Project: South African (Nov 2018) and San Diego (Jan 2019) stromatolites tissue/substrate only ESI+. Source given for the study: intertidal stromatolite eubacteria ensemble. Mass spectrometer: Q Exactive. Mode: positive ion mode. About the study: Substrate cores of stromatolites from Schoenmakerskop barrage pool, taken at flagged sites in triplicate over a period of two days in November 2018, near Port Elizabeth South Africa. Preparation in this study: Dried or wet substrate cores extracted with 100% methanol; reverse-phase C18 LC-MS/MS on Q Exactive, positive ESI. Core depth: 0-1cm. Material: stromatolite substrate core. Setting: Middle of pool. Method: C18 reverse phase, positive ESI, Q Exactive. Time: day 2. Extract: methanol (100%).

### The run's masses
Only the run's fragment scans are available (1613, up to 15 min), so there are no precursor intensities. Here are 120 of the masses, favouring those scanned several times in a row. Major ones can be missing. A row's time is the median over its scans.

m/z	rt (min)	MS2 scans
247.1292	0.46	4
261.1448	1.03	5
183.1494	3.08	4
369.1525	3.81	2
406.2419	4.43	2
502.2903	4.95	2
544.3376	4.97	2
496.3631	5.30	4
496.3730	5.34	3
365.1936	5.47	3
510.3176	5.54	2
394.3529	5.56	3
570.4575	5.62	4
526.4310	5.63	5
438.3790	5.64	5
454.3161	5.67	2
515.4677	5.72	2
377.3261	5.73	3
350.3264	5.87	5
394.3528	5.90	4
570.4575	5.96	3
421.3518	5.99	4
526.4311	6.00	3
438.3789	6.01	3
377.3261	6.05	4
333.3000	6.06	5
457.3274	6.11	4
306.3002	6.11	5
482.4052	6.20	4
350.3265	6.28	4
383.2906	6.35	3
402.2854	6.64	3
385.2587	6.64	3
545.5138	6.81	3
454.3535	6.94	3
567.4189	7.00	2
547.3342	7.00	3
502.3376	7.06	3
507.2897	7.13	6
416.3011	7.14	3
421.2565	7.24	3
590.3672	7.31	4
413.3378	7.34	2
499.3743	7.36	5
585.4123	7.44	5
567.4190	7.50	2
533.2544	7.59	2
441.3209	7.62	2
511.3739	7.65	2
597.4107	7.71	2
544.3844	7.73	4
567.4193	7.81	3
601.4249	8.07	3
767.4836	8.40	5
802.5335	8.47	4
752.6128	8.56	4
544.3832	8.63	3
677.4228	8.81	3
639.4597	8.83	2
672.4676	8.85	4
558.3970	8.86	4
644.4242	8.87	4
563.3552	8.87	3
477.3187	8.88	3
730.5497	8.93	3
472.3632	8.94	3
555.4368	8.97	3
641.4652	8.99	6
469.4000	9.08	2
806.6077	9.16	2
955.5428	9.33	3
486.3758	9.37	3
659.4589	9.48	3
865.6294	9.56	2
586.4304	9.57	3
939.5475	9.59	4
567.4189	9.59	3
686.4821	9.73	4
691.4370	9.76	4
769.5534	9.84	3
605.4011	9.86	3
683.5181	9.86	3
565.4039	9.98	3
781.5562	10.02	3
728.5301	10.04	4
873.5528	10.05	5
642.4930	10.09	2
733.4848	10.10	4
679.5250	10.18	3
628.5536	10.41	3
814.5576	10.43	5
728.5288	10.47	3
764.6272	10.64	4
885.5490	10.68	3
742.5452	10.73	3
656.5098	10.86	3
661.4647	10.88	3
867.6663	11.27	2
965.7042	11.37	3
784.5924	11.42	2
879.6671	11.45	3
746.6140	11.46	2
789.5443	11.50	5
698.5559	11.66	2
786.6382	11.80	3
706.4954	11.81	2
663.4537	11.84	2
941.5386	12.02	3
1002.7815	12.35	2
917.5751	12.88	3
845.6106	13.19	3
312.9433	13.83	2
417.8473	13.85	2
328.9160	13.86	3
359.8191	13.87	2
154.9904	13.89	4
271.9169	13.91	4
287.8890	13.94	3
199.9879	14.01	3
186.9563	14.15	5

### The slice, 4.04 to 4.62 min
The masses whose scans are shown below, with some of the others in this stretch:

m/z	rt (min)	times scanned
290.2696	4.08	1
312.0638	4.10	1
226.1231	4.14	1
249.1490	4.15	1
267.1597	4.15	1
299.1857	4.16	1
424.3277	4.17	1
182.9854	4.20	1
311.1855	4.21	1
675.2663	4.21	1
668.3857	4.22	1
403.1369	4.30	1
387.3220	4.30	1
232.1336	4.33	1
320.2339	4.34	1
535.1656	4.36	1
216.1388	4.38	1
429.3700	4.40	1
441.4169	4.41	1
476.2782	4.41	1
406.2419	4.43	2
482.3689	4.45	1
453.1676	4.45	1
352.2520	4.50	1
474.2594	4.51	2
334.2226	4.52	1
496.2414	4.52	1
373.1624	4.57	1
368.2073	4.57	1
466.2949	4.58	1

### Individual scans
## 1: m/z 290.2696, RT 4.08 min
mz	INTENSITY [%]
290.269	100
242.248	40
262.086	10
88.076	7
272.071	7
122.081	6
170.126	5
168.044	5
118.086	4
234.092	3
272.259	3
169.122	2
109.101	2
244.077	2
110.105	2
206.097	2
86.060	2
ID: Best ion formula, uncertain: C16H36NO3+. Estimated probability 0.88.
Peak formulas, by exact mass: 86.060 C4H8NO+; 88.076 C4H10NO+; 109.101 C8H13+; 118.086 C5H12NO2+; 122.081 C4H12NO3+; 242.248 C15H32NO+; 272.259 C16H34NO2+; 290.269 C16H36NO3+ precursor

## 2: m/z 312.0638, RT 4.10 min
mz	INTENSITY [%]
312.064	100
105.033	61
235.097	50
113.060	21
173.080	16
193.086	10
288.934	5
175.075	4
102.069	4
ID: The ion is C18H11NNaO3+. This ion alone may not settle the call.

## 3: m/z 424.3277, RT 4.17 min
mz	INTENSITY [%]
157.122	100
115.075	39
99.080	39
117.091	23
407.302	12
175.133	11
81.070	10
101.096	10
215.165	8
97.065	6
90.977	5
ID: [M+NH4]+ of C21H42O7; best candidate, uncertain: C=CCOCC(C)OCC(C)OCC(C)OCC(C)OCC(C)OCC(C)O. Estimated probability 0.63. Likely class: Organooxygen compounds.
Possible structures for C21H42O7 [M+NH4]+ (probability): C=CCOCC(C)OCC(C)OCC(C)OCC(C)OCC(C)OCC(C)O: 0.63; none of these: 0.37
Peak formulas, by exact mass: 81.070 C6H9+; 97.065 C6H9O+; 99.080 C6H11O+; 101.096 C6H13O+; 115.075 C6H11O2+; 117.091 C6H13O2+; 157.122 C9H17O2+; 175.133 C9H19O3+; 215.165 C12H23O3+; 407.302 C21H43O7+

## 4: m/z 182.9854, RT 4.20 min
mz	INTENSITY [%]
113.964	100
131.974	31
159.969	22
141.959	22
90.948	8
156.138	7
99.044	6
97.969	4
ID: Reads as inorganic or metal-containing ion. Estimated probability 0.80.

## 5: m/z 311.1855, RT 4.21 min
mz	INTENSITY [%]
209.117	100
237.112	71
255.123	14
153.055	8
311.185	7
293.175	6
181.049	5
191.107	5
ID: Likely formula C17H26O5 ([M+H]+, ion C17H27O5+). Estimated probability 0.83.
Peak formulas, by exact mass: 153.055 C8H9O3+; 181.049 C9H9O4+; 191.107 C12H15O2+; 209.117 C12H17O3+; 237.112 C13H17O4+; 255.123 C13H19O5+; 293.175 C17H25O4+; 311.185 C17H27O5+ precursor

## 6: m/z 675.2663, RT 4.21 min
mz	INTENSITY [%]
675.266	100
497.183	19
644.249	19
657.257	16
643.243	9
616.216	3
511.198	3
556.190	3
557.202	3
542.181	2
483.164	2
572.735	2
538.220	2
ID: Losses from the precursor: H2O to 657.257, CH4O to 643.243. Formula candidates: C32H40FN4O11+, score 0.80; C35H39N4O10+, score 0.17. If right, neutral C32H39FN4O11, [M+H]+. Assuming C32H40FN4O11+: peaks explained: 657.257 C32H38FN4O10+, 643.243 C31H36FN4O10+, 616.216 C31H35FNO11+.

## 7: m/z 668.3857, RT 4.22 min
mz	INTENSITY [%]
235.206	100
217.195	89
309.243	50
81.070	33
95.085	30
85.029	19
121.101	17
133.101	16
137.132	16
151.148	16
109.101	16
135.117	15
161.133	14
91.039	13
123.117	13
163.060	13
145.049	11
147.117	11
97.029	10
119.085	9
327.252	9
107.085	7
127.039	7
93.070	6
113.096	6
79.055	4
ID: Best ion formula, uncertain: C31H58NO14+.
Peak formulas, by exact mass: 79.055 C6H7+; 81.070 C6H9+; 85.029 C4H5O2+; 91.039 C3H7O3+; 93.070 C7H9+; 95.085 C7H11+; 97.029 C5H5O2+; 107.085 C8H11+; 109.101 C8H13+; 113.096 C7H13O+; 119.085 C9H11+; 121.101 C9H13+; 123.117 C9H15+; 127.039 C6H7O3+; 133.101 C10H13+; 135.117 C10H15+; 137.132 C10H17+; 145.049 C6H9O4+; 147.117 C11H15+; 151.148 C11H19+; 161.133 C12H17+; 163.060 C6H11O5+; 217.195 C16H25+; 235.206 C16H27O+; 309.243 C19H33O3+; 327.252 C19H35O4+

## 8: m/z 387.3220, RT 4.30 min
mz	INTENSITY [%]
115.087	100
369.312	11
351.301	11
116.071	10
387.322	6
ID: [M+H]+ of C21H42N2O4; a weak lead is 3-hydroxyhexadecanoyl ornithine, CCCCCCCCCCCCCC(O)CC(=O)NC(CCCN)C(=O)O or something close to it. Estimated probability 0.62. Likely class: Carboxylic acids and derivatives.
Peak formulas, by exact mass: 115.087 C5H11N2O+; 116.071 C5H10NO2+; 351.301 C21H39N2O2+; 369.312 C21H41N2O3+; 387.322 C21H43N2O4+ precursor

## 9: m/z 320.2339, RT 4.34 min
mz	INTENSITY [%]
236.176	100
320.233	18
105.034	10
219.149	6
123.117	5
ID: Formula candidates: C18H30N3O2+, score 0.70. If right, neutral C18H29N3O2, [M+H]+. Assuming C18H30N3O2+: peaks explained: 236.176 C13H22N3O+, 219.149 C13H19N2O+, 123.117 C9H15+, 105.034 C7H5O+.

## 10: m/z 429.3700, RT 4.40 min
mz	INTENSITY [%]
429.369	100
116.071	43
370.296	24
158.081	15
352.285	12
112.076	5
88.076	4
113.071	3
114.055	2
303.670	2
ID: Best ion formula, uncertain: C24H49N2O4+. Estimated probability 0.69.
Peak formulas, by exact mass: 88.076 C4H10NO+; 112.076 C6H10NO+; 113.071 C5H9N2O+; 114.055 C5H8NO2+; 116.071 C5H10NO2+; 158.081 C7H12NO3+; 352.285 C21H38NO3+; 370.296 C21H40NO4+; 429.369 C24H49N2O4+ precursor

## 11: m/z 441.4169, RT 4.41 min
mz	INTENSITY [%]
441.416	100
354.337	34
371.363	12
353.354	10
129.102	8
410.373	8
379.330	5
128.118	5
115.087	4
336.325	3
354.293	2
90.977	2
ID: Losses from the precursor: CH5N to 410.373. By mass alone: 128.118 C6H14N3+, 115.087 C5H11N2O+. Formula candidates: C25H53N4O2+, score 0.32.

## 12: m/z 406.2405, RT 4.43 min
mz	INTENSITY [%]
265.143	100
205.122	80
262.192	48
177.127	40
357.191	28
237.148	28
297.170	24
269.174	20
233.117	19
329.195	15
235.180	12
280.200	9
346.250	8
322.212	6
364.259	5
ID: Likely formula C19H32O8 ([M+NH4]+, ion C19H36NO8+). Estimated probability 0.96.
Peak formulas, by exact mass: 177.127 C12H17O+; 205.122 C13H17O2+; 262.192 C17H26O2+•; 269.174 C15H25O4+; 297.170 C16H25O5+; 329.195 C17H29O6+; 357.191 C18H29O7+

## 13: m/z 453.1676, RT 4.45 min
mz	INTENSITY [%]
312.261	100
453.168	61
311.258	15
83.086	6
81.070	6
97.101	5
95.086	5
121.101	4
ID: By mass alone: 97.101 C7H13+, 83.086 C6H11+, 81.070 C6H9+.

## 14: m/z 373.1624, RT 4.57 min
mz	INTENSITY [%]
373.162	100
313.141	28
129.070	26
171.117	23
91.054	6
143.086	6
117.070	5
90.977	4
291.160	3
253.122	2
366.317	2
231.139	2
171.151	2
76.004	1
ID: Likely formula C19H26O6 ([M+Na]+, ion C19H26NaO6+). Estimated probability 0.94.
Peak formulas, by exact mass: 91.054 C7H7+; 117.070 C9H9+; 129.070 C10H9+; 143.086 C11H11+; 171.117 C13H15+; 231.139 C15H19O2+; 253.122 C17H17O2+; 291.160 C17H23O4+; 313.141 C17H22NaO4+; 373.162 C19H26NaO6+ precursor

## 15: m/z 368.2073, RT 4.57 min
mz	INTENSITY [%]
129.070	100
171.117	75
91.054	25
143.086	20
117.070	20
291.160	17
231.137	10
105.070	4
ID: Comes out with scan 14, and the two masses fit one molecule, C19H26O6, as [M+Na]+ there and [M+NH4]+ here. So this ion is probably C19H30NO6+.
Peak formulas, by exact mass: 91.054 C7H7+; 105.070 C8H9+; 117.070 C9H9+; 129.070 C10H9+; 143.086 C11H11+; 171.117 C13H15+; 231.137 C15H19O2+; 291.160 C17H23O4+

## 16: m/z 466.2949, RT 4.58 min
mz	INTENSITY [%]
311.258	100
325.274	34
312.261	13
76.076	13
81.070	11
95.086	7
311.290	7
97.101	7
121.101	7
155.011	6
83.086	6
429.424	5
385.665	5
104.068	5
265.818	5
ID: [M+H]+ of LPE 17:1, C22H44NO7P (rule-based lipid annotation).
Peak formulas, by exact mass: 76.076 C3H10NO+; 81.070 C6H9+; 83.086 C6H11+; 95.086 C7H11+; 97.101 C7H13+; 121.101 C9H13+; 155.011 C3H8O5P+; 311.258 C19H35O3+; 325.274 C20H37O3+

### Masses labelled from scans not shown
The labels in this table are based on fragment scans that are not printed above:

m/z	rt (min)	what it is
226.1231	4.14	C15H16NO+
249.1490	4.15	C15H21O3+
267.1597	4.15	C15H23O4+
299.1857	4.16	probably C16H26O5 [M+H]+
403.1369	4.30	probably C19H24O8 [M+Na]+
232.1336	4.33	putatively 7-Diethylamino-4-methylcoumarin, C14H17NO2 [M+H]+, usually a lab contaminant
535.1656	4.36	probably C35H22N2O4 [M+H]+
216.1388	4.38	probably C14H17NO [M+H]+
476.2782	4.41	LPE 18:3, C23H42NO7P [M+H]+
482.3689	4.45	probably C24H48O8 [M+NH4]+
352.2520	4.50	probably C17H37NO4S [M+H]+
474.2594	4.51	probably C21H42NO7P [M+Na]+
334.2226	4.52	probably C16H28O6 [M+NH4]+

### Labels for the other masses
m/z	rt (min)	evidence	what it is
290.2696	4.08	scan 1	tentatively C16H36NO3+
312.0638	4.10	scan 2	probably C18H11NNaO3+
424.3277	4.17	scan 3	tentatively C=CCOCC(C)OCC(C)OCC(C)OCC(C)OCC(C)OCC(C)O, C21H42O7 [M+NH4]+, usually a lab contaminant
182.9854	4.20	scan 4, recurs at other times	probably an inorganic or metal-containing ion (perhaps background, or a peak's tail)
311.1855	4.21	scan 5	probably C17H26O5 [M+H]+
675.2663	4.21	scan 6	not assigned
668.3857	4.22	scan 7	tentatively C31H58NO14+
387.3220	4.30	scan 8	tentatively 3-hydroxyhexadecanoyl ornithine or an isomer, C21H42N2O4 [M+H]+
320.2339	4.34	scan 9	not assigned
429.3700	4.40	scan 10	tentatively C24H49N2O4+
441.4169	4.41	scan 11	not assigned
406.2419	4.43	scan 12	probably C19H32O8 [M+NH4]+
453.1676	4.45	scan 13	not assigned
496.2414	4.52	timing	probably [M+2Na-H]+ of the molecule that gives 474.2594 (C21H42NO7P)
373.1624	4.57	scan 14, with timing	probably [M+Na]+ of the molecule that gives 368.2073 (C19H26O6)
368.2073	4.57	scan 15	probably C19H26O6 [M+NH4]+
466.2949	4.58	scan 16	LPE 17:1, C22H44NO7P [M+H]+

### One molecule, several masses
- At 4.51 min, 2 masses probably come from one molecule, C21H42NO7P: 474.2594 [M+Na]+ and 496.2414 [M+2Na-H]+.
- At 4.57 min, 2 masses probably come from one molecule, C19H26O6: 368.2073 [M+NH4]+ and 373.1624 [M+Na]+.